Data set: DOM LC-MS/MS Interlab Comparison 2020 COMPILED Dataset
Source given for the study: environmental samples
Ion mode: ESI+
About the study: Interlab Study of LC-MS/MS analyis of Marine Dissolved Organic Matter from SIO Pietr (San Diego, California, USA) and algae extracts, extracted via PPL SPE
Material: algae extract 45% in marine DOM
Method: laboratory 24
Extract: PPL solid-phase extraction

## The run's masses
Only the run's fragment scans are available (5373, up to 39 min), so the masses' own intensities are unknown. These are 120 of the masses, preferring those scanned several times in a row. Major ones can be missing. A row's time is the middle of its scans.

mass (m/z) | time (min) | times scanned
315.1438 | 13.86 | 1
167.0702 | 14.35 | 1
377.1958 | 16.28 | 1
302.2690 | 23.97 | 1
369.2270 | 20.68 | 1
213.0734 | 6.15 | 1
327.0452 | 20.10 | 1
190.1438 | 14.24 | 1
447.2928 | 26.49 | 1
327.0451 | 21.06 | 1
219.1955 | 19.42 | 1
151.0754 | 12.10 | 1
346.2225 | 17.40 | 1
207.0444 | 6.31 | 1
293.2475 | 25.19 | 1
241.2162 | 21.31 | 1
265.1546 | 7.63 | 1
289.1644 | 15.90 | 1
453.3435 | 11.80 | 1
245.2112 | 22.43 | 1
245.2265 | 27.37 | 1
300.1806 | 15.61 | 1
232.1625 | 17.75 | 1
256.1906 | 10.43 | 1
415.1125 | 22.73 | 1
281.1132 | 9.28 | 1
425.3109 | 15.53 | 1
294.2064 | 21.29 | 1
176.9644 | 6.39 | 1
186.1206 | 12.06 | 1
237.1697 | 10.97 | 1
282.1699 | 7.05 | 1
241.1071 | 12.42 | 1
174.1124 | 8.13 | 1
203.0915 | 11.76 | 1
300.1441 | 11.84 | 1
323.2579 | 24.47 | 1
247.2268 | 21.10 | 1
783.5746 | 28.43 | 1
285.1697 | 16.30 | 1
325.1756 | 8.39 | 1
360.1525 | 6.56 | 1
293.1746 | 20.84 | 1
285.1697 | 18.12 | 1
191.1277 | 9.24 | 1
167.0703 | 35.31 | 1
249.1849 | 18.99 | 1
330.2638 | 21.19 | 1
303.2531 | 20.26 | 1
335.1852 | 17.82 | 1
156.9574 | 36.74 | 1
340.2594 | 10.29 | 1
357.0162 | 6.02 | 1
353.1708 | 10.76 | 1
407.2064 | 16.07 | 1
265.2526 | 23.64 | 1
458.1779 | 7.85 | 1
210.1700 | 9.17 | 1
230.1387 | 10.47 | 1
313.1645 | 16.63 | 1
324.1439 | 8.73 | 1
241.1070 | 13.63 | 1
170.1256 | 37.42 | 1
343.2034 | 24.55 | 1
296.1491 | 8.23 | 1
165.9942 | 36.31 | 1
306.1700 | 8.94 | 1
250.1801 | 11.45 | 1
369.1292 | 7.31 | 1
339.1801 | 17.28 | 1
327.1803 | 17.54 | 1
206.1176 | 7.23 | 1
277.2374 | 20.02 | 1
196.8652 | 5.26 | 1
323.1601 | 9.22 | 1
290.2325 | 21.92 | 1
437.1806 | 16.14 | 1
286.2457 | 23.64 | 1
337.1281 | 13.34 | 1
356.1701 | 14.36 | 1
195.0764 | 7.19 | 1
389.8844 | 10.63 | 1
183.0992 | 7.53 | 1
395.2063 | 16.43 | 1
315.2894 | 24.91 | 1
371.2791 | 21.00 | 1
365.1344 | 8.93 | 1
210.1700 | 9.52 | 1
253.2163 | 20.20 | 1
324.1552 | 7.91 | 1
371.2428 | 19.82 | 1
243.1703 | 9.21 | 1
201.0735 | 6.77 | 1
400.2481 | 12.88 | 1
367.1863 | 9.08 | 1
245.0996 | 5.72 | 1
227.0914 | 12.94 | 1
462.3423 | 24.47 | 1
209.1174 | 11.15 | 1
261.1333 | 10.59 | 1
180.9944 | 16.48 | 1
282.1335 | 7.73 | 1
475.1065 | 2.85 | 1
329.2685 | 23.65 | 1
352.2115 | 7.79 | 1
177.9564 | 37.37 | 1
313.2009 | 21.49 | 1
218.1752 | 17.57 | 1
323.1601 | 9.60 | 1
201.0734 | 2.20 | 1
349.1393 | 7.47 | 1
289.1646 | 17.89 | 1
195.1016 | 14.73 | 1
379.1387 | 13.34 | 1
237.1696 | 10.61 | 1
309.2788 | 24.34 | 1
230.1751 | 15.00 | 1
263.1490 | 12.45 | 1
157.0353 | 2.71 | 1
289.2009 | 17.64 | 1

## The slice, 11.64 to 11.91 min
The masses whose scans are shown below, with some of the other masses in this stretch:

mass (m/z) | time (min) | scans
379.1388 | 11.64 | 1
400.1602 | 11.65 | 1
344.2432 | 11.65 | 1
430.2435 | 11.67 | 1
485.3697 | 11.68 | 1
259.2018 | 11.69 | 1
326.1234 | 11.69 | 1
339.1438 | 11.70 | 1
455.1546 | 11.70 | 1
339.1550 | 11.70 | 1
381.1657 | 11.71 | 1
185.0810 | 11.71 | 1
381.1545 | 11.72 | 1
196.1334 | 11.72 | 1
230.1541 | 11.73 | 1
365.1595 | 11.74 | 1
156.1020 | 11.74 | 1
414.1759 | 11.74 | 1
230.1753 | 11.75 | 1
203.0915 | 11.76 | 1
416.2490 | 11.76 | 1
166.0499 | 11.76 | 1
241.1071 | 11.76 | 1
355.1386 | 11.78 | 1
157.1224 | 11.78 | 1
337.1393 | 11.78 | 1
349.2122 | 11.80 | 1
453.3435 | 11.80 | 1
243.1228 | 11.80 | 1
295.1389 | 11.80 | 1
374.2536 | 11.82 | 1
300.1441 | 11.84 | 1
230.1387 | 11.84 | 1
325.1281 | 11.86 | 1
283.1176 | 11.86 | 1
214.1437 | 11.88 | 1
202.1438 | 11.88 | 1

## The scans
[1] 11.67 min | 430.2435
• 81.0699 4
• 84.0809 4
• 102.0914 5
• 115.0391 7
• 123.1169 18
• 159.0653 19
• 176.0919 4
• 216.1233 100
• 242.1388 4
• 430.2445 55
The ion is C21H36NO8+.
Annotated peaks: 430.2445 C21H36NO8+ precursor; 216.1233 C10H18NO4+; 176.0919 C7H14NO4+; 159.0653 C7H11O4+; 123.1169 C9H15+; 115.0391 C5H7O3+; 102.0914 C5H12NO+

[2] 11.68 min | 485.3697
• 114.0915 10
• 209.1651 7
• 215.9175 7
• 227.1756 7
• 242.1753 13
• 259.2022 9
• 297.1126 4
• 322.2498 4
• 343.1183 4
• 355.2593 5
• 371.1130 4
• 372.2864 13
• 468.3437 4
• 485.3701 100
Likely formula C25H48N4O5 ([M+H]+, ion C25H49N4O5+).
Annotated peaks: 485.3701 C25H49N4O5+ precursor; 468.3437 C25H46N3O5+ (loss of NH3); 372.2864 C19H38N3O4+ (loss of C6H11NO); 355.2593 C19H35N2O4+ (loss of C6H14N2O); 322.2498 C18H32N3O2+ (loss of C7H17NO3); 259.2022 C13H27N2O3+; 242.1753 C13H24NO3+; 227.1756 C12H23N2O2+; 209.1651 C12H21N2O+; 114.0915 C6H12NO+

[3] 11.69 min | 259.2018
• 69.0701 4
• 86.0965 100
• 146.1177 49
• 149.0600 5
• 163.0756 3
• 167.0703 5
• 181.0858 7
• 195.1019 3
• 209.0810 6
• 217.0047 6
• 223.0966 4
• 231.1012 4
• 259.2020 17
Ion formula probably C13H27N2O3+. The call may need more than this one scan.
Annotated peaks: 259.2020 C13H27N2O3+ precursor; 146.1177 C7H16NO2+ (loss of C6H11NO); 86.0965 C5H12N+ (loss of C8H15NO3)
Possible structures for C13H26N2O3 [M+H]+ (probability): 7-(6-aminohexylamino)-7-oxoheptanoic acid, NCCCCCCNC(=O)CCCCCC(=O)O (0.19); other (0.81)

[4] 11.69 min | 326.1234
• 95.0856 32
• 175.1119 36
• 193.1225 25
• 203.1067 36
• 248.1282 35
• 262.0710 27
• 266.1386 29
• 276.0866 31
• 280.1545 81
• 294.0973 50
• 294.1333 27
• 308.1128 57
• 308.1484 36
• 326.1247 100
Ion formula probably C15H20NO7+.
Annotated peaks: 326.1247 C15H20NO7+ precursor; 308.1128 C15H18NO6+ (loss of H2O); 294.0973 C14H16NO6+ (loss of CH4O); 276.0866 C14H14NO5+; 262.0710 C13H12NO5+; 248.1282 C14H18NO3+ (loss of CH2O4); 203.1067 C13H15O2+ (loss of C2H5NO5); 193.1225 C12H17O2+ (loss of C3H3NO5); 175.1119 C12H15O+ (loss of C3H5NO6); 95.0856 C7H11+

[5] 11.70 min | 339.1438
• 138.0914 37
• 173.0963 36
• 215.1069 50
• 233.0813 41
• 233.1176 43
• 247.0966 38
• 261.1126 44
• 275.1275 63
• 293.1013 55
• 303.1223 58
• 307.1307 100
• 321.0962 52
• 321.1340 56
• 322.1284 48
Likely formula C17H22O7 ([M+H]+, ion C17H23O7+). This scan alone may not settle the call.
Annotated peaks: 321.1340 C17H21O6+ (loss of H2O); 303.1223 C17H19O5+ (loss of 2 H2O); 293.1013 C15H17O6+ (loss of C2H6O); 275.1275 C16H19O4+ (loss of CH2O2 + H2O); 261.1126 C15H17O4+ (loss of C2H6O3); 247.0966 C14H15O4+ (loss of C3H8O3); 233.1176 C14H17O3+ (loss of C3H6O4); 233.0813 C13H13O4+ (loss of C4H10O3); 215.1069 C14H15O2+ (loss of C3H8O5); 173.0963 C12H13O+ (loss of C5H10O6)

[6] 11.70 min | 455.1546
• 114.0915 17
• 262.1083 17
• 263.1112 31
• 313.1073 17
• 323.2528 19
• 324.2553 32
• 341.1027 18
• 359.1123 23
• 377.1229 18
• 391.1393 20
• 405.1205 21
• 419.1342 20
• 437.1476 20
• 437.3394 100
Ion formula probably C21H27O11+.

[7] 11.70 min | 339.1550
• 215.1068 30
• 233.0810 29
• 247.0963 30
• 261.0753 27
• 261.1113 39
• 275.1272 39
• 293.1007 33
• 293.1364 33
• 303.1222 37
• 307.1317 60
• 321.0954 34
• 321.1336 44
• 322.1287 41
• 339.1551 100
Ion formula probably C16H23N2O6+. The call may need more than this one scan.
Annotated peaks: 339.1551 C16H23N2O6+ precursor; 322.1287 C16H20NO6+ (loss of NH3); 261.0753 C14H13O5+; 247.0963 C14H15O4+ (loss of C2H8N2O2); 233.0810 C13H13O4+ (loss of C3H10N2O2); 215.1068 C14H15O2+ (loss of C2H8N2O4)

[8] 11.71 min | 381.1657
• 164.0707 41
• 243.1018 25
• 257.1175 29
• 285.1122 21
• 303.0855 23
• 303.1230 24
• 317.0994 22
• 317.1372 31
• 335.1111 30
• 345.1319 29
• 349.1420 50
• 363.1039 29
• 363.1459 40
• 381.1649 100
Ion formula probably C18H25N2O7+.

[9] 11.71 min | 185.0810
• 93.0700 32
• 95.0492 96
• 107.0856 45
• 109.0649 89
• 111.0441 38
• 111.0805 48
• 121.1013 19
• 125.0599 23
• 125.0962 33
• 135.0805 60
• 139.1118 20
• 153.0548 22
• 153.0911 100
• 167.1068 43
The ion is C9H13O4+.
Annotated peaks: 153.0548 C8H9O3+ (loss of CH4O); 125.0599 C7H9O2+ (loss of C2H4O2); 111.0805 C7H11O+ (loss of C2H2O3); 111.0441 C6H7O2+ (loss of C3H6O2); 109.0649 C7H9O+ (loss of C2H4O3); 107.0856 C8H11+ (loss of CH2O4); 95.0492 C6H7O+ (loss of C3H6O3); 93.0700 C7H9+ (loss of C2H4O4)

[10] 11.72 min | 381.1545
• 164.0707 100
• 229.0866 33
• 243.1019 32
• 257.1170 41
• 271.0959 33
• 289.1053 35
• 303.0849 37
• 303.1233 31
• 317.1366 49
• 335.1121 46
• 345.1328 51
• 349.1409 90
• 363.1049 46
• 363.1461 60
Likely formula C19H24O8 ([M+H]+, ion C19H25O8+).
Annotated peaks: 345.1328 C19H21O6+ (loss of 2 H2O); 335.1121 C17H19O7+ (loss of C2H6O); 303.1233 C17H19O5+ (loss of C2H6O3); 271.0959 C16H15O4+; 257.1170 C16H17O3+ (loss of C3H8O5); 243.1019 C15H15O3+ (loss of C4H10O5); 229.0866 C14H13O3+ (loss of C5H12O5)

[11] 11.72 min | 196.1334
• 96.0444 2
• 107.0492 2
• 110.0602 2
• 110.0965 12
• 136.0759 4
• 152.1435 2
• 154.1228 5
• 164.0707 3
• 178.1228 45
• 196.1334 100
The ion is C11H18NO2+.
Annotated peaks: 196.1334 C11H18NO2+ precursor; 178.1228 C11H16NO+ (loss of H2O); 154.1228 C9H16NO+ (loss of C2H2O); 136.0759 C8H10NO+ (loss of C3H8O); 110.0965 C7H12N+ (loss of C4H6O2); 110.0602 C6H8NO+ (loss of C5H10O); 107.0492 C7H7O+ (loss of C4H11NO)

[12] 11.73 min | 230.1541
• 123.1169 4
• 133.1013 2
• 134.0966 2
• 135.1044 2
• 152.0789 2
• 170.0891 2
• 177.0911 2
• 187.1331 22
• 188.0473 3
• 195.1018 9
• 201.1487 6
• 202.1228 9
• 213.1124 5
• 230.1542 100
Ion formula probably C15H20NO+.

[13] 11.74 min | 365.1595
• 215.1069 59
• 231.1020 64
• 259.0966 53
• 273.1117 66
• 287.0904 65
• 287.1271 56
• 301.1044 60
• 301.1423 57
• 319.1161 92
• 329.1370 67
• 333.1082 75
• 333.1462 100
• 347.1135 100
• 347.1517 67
Likely formula C19H24O7 ([M+H]+, ion C19H25O7+).
Annotated peaks: 287.1271 C17H19O4+ (loss of C2H6O3); 273.1117 C16H17O4+ (loss of C3H8O3); 259.0966 C15H15O4+ (loss of C4H10O3); 231.1020 C14H15O3+ (loss of C5H10O4); 215.1069 C14H15O2+ (loss of C5H10O5)

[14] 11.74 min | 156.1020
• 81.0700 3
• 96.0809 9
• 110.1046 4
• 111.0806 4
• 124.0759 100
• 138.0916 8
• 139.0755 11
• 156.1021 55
Likely formula C8H13NO2 ([M+H]+, ion C8H14NO2+).
Annotated peaks: 156.1021 C8H14NO2+ precursor; 139.0755 C8H11O2+ (loss of NH3); 138.0916 C8H12NO+ (loss of H2O); 124.0759 C7H10NO+ (loss of CH4O); 111.0806 C7H11O+ (loss of CH3NO); 96.0809 C6H10N+ (loss of C2H4O2)

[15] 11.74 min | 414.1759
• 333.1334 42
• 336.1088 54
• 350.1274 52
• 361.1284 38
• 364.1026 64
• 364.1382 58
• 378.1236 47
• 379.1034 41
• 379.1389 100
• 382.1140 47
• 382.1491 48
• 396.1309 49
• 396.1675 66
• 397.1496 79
The ion is C19H28NO9+.
Annotated peaks: 397.1496 C19H25O9+ (loss of NH3); 382.1491 C18H24NO8+ (loss of CH4O); 379.1389 C19H23O8+ (loss of H2O + NH3); 361.1284 C19H21O7+ (loss of 2 H2O + NH3); 336.1088 C16H18NO7+; 333.1334 C18H21O6+

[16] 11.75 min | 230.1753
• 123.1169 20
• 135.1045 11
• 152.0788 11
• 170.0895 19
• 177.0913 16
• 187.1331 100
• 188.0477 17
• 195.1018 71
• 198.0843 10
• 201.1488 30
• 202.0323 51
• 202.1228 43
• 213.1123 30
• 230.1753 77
Ion formula probably C12H24NO3+. The call may need more than this one scan.

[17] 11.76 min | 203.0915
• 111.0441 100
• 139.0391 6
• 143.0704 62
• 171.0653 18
Likely formula C9H14O5 ([M+H]+, ion C9H15O5+).
Annotated peaks: 171.0653 C8H11O4+ (loss of CH4O); 143.0704 C7H11O3+ (loss of C2H4O2); 139.0391 C7H7O3+; 111.0441 C6H7O2+ (loss of C3H8O3)
Possible structures for C9H14O5 [M+H]+ (probability): dimethyl 4-oxoheptanedioate, COC(=O)CCC(=O)CCC(=O)OC (0.14); other (0.86)

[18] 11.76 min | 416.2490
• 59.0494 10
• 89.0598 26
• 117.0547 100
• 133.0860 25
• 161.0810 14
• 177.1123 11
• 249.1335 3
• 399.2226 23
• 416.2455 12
[M+NH4]+ of C17H34O10; a weak lead is COC(=O)COCCOCCOCCOCCOCCOCCOCCO or something close to it. Class: Carboxylic acids and derivatives.
Annotated peaks: 416.2455 C17H38NO10+ precursor; 399.2226 C17H35O10+ (loss of NH3); 177.1123 C8H17O4+; 161.0810 C7H13O4+; 133.0860 C6H13O3+; 117.0547 C5H9O3+; 89.0598 C4H9O2+; 59.0494 C3H7O+
Possible structures for C17H34O10 [M+NH4]+ (probability): COC(=O)COCCOCCOCCOCCOCCOCCOCCO (0.38); other (0.62)

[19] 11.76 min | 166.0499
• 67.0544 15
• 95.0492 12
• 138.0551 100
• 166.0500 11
The ion is C8H8NO3+.
Annotated peaks: 166.0500 C8H8NO3+ precursor; 138.0551 C7H8NO2+ (loss of CO); 95.0492 C6H7O+ (loss of C2HNO2); 67.0544 C5H7+ (loss of C3HNO3)

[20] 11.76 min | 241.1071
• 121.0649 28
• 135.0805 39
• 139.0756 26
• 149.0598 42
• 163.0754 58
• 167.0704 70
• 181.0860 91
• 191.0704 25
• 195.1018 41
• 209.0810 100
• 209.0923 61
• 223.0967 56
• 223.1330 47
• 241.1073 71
Likely formula C12H16O5 ([M+H]+, ion C12H17O5+).
Annotated peaks: 241.1073 C12H17O5+ precursor; 223.0967 C12H15O4+ (loss of H2O); 209.0810 C11H13O4+ (loss of CH4O); 195.1018 C11H15O3+ (loss of CH2O2); 191.0704 C11H11O3+; 181.0860 C10H13O3+ (loss of C2H4O2); 167.0704 C9H11O3+ (loss of C3H6O2); 163.0754 C10H11O2+ (loss of C2H6O3); 149.0598 C9H9O2+ (loss of C3H8O3); 139.0756 C8H11O2+ (loss of C4H6O3); 135.0805 C9H11O+ (loss of C3H6O4); 121.0649 C8H9O+ (loss of C4H8O4)

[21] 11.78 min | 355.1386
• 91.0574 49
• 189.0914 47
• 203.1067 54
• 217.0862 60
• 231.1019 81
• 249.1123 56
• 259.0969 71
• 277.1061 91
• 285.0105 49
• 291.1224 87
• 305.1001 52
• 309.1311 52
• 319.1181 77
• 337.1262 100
Likely formula C17H22O8 ([M+H]+, ion C17H23O8+).
Annotated peaks: 319.1181 C17H19O6+ (loss of 2 H2O); 291.1224 C16H19O5+ (loss of CH2O2 + H2O); 259.0969 C15H15O4+; 249.1123 C14H17O4+ (loss of C3H6O4); 231.1019 C14H15O3+ (loss of C3H8O5); 217.0862 C13H13O3+ (loss of C4H10O5); 203.1067 C13H15O2+ (loss of C4H8O6); 189.0914 C12H13O2+ (loss of C5H10O6)

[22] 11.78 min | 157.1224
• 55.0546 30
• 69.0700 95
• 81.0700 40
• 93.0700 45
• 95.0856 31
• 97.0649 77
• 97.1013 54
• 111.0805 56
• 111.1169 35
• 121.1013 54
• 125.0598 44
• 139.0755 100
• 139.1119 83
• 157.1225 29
Likely formula C9H16O2 ([M+H]+, ion C9H17O2+).
Annotated peaks: 157.1225 C9H17O2+ precursor; 139.1119 C9H15O+ (loss of H2O); 121.1013 C9H13+ (loss of 2 H2O); 111.1169 C8H15+ (loss of CH2O2); 111.0805 C7H11O+ (loss of C2H6O); 97.1013 C7H13+ (loss of C2H4O2); 97.0649 C6H9O+ (loss of C3H8O); 95.0856 C7H11+ (loss of C2H6O2); 93.0700 C7H9+; 81.0700 C6H9+ (loss of C3H8O2); 69.0700 C5H9+ (loss of C4H8O2); 55.0546 C4H7+ (loss of C5H10O2)

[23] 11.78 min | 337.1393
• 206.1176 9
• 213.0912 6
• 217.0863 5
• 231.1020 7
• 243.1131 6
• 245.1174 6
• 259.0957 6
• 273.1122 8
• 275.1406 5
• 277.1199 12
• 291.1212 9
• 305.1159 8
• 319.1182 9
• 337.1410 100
Ion formula probably C16H21N2O6+. This scan alone may not settle the call.
Annotated peaks: 337.1410 C16H21N2O6+ precursor; 259.0957 C15H15O4+ (loss of CH6N2O2); 245.1174 C15H17O3+ (loss of CH4N2O3); 243.1131 C14H15N2O2+ (loss of C2H6O4); 231.1020 C14H15O3+ (loss of C2H6N2O3); 217.0863 C13H13O3+ (loss of C3H8N2O3); 213.0912 C14H13O2+ (loss of C2H8N2O4); 206.1176 C12H16NO2+ (loss of C4H5NO4)

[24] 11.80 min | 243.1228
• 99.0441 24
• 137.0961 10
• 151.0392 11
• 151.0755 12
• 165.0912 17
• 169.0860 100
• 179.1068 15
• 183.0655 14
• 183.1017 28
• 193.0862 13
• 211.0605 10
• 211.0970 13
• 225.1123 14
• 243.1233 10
Likely formula C12H18O5 ([M+H]+, ion C12H19O5+).
Annotated peaks: 243.1233 C12H19O5+ precursor; 225.1123 C12H17O4+ (loss of H2O); 211.0970 C11H15O4+ (loss of CH4O); 193.0862 C11H13O3+; 183.1017 C10H15O3+ (loss of C2H4O2); 183.0655 C9H11O4+ (loss of C3H8O); 179.1068 C11H15O2+ (loss of CH2O2 + H2O); 169.0860 C9H13O3+ (loss of C3H6O2); 165.0912 C10H13O2+ (loss of C2H6O3); 151.0755 C9H11O2+ (loss of C3H8O3); 137.0961 C9H13O+ (loss of C3H6O4); 99.0441 C5H7O2+ (loss of C7H12O3)

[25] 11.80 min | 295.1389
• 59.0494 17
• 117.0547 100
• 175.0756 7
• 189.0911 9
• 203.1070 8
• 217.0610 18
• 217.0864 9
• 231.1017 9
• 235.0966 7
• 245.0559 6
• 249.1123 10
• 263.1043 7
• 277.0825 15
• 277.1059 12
Likely formula C12H22O8 ([M+H]+, ion C12H23O8+).
Annotated peaks: 175.0756 C11H11O2+; 117.0547 C5H9O3+ (loss of C7H14O5); 59.0494 C3H7O+
Possible structures for C12H22O8 [M+H]+ (probability): COC(=O)COCCOCCOCCOCC(=O)OC (0.13); COCC(=O)OCCOCCOCCOC(=O)COC (0.08); other (0.79)

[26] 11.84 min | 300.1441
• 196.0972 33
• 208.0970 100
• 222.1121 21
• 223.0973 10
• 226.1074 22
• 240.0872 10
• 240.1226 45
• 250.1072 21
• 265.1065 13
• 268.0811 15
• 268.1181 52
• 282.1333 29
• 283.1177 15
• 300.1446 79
Likely formula C14H21NO6 ([M+H]+, ion C14H22NO6+).
Annotated peaks: 300.1446 C14H22NO6+ precursor; 283.1177 C14H19O6+ (loss of NH3); 282.1333 C14H20NO5+ (loss of H2O); 268.1181 C13H18NO5+ (loss of CH4O); 265.1065 C14H17O5+ (loss of H2O + NH3); 250.1072 C13H16NO4+; 240.1226 C12H18NO4+ (loss of C2H4O2); 240.0872 C11H14NO5+ (loss of C3H8O); 226.1074 C11H16NO4+ (loss of C3H6O2); 223.0973 C12H15O4+ (loss of C2H7NO2); 222.1121 C12H16NO3+ (loss of C2H6O3); 208.0970 C11H14NO3+ (loss of C3H8O3); 196.0972 C10H14NO3+ (loss of C4H8O3)

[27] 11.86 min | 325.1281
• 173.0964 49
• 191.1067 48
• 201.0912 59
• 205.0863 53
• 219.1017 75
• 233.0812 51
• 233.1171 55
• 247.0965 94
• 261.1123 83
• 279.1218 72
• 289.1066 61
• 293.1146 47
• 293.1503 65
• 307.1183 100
The ion is C16H21O7+.
Annotated peaks: 307.1183 C16H19O6+ (loss of H2O); 289.1066 C16H17O5+ (loss of 2 H2O); 261.1123 C15H17O4+ (loss of CH2O2 + H2O); 247.0965 C14H15O4+ (loss of C2H6O3); 233.1171 C14H17O3+ (loss of C2H4O4); 233.0812 C13H13O4+ (loss of C3H8O3); 219.1017 C13H15O3+ (loss of C3H6O4); 205.0863 C12H13O3+ (loss of C4H8O4); 201.0912 C13H13O2+ (loss of C3H8O5); 191.1067 C12H15O2+ (loss of C4H6O5); 173.0964 C12H13O+ (loss of C4H8O6)

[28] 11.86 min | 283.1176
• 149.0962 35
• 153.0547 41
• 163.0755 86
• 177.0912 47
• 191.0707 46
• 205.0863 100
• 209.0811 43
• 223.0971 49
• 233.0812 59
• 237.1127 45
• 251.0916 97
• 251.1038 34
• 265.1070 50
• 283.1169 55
The ion is best explained as C14H19O6+.
Annotated peaks: 283.1169 C14H19O6+ precursor; 265.1070 C14H17O5+ (loss of H2O); 251.0916 C13H15O5+ (loss of CH4O); 237.1127 C13H17O4+ (loss of CH2O2); 233.0812 C13H13O4+; 223.0971 C12H15O4+ (loss of C2H4O2); 209.0811 C11H13O4+ (loss of C3H6O2); 205.0863 C12H13O3+ (loss of C2H6O3); 191.0707 C11H11O3+ (loss of C3H8O3); 177.0912 C11H13O2+ (loss of C3H6O4); 163.0755 C10H11O2+ (loss of C4H8O4); 153.0547 C8H9O3+ (loss of C6H10O3); 149.0962 C10H13O+ (loss of C4H6O5)

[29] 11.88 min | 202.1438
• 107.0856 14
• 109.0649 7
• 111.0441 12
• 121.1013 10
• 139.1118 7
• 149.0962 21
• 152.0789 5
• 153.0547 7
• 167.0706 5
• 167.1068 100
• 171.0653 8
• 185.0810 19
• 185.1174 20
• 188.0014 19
Level 3: related to the [M+NH4]+ ion of gamma-Decalactone, CCCCCCC1CCC(=O)O1, with +O -H2 (+13.9793 Da). So [M+NH4]+ of C10H16O3. The formula is firmer than the structure.
Annotated peaks: 185.1174 C10H17O3+ (loss of NH3); 167.1068 C10H15O2+ (loss of H2O + NH3); 149.0962 C10H13O+ (loss of 2 H2O + NH3); 111.0441 C6H7O2+; 109.0649 C7H9O+; 107.0856 C8H11+

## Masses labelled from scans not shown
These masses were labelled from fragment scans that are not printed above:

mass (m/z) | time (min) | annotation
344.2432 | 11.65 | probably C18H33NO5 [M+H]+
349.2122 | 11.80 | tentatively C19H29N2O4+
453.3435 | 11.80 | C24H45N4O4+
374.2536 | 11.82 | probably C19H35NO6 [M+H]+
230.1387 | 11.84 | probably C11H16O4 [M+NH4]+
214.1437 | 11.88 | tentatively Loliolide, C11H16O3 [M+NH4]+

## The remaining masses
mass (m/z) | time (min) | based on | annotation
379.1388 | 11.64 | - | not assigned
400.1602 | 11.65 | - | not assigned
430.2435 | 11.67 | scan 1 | C21H36NO8+
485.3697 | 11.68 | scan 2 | probably C25H48N4O5 [M+H]+
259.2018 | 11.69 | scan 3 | tentatively C13H27N2O3+
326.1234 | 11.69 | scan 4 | tentatively C15H20NO7+
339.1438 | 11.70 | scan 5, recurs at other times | probably C17H22O7 [M+H]+ (perhaps background, or a peak's tail)
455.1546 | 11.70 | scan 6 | tentatively C21H27O11+
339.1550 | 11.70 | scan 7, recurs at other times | tentatively C16H23N2O6+ (perhaps background, or a peak's tail)
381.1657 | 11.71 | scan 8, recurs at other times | tentatively C18H25N2O7+ (perhaps background, or a peak's tail)
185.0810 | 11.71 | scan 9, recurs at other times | C9H13O4+ (perhaps background, or a peak's tail)
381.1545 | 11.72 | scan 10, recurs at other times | probably C19H24O8 [M+H]+ (perhaps background, or a peak's tail)
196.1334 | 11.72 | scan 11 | C11H18NO2+
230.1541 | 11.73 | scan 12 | tentatively C15H20NO+
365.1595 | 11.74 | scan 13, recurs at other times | probably C19H24O7 [M+H]+ (perhaps background, or a peak's tail)
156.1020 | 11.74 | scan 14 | probably C8H13NO2 [M+H]+
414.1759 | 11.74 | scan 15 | C19H28NO9+
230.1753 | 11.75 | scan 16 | tentatively C12H24NO3+
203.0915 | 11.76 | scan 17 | probably C9H14O5 [M+H]+
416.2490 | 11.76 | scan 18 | tentatively COC(=O)COCCOCCOCCOCCOCCOCCOCCO or an isomer, C17H34O10 [M+NH4]+, usually a lab contaminant
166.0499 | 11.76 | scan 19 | C8H8NO3+
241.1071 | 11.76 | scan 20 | probably C12H16O5 [M+H]+
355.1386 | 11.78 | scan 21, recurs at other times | probably C17H22O8 [M+H]+ (perhaps background, or a peak's tail)
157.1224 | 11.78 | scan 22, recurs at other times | probably C9H16O2 [M+H]+ (perhaps background, or a peak's tail)
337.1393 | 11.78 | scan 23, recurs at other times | tentatively C16H21N2O6+ (perhaps background, or a peak's tail)
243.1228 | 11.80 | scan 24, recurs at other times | probably C12H18O5 [M+H]+ (perhaps background, or a peak's tail)
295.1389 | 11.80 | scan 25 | probably C12H22O8 [M+H]+
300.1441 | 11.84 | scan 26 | probably C14H21NO6 [M+H]+
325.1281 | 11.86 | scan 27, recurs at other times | C16H21O7+ (perhaps background, or a peak's tail)
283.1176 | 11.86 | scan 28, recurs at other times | C14H19O6+ (perhaps background, or a peak's tail)
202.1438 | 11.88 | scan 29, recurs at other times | probably C10H16O3 [M+NH4]+ (perhaps background, or a peak's tail)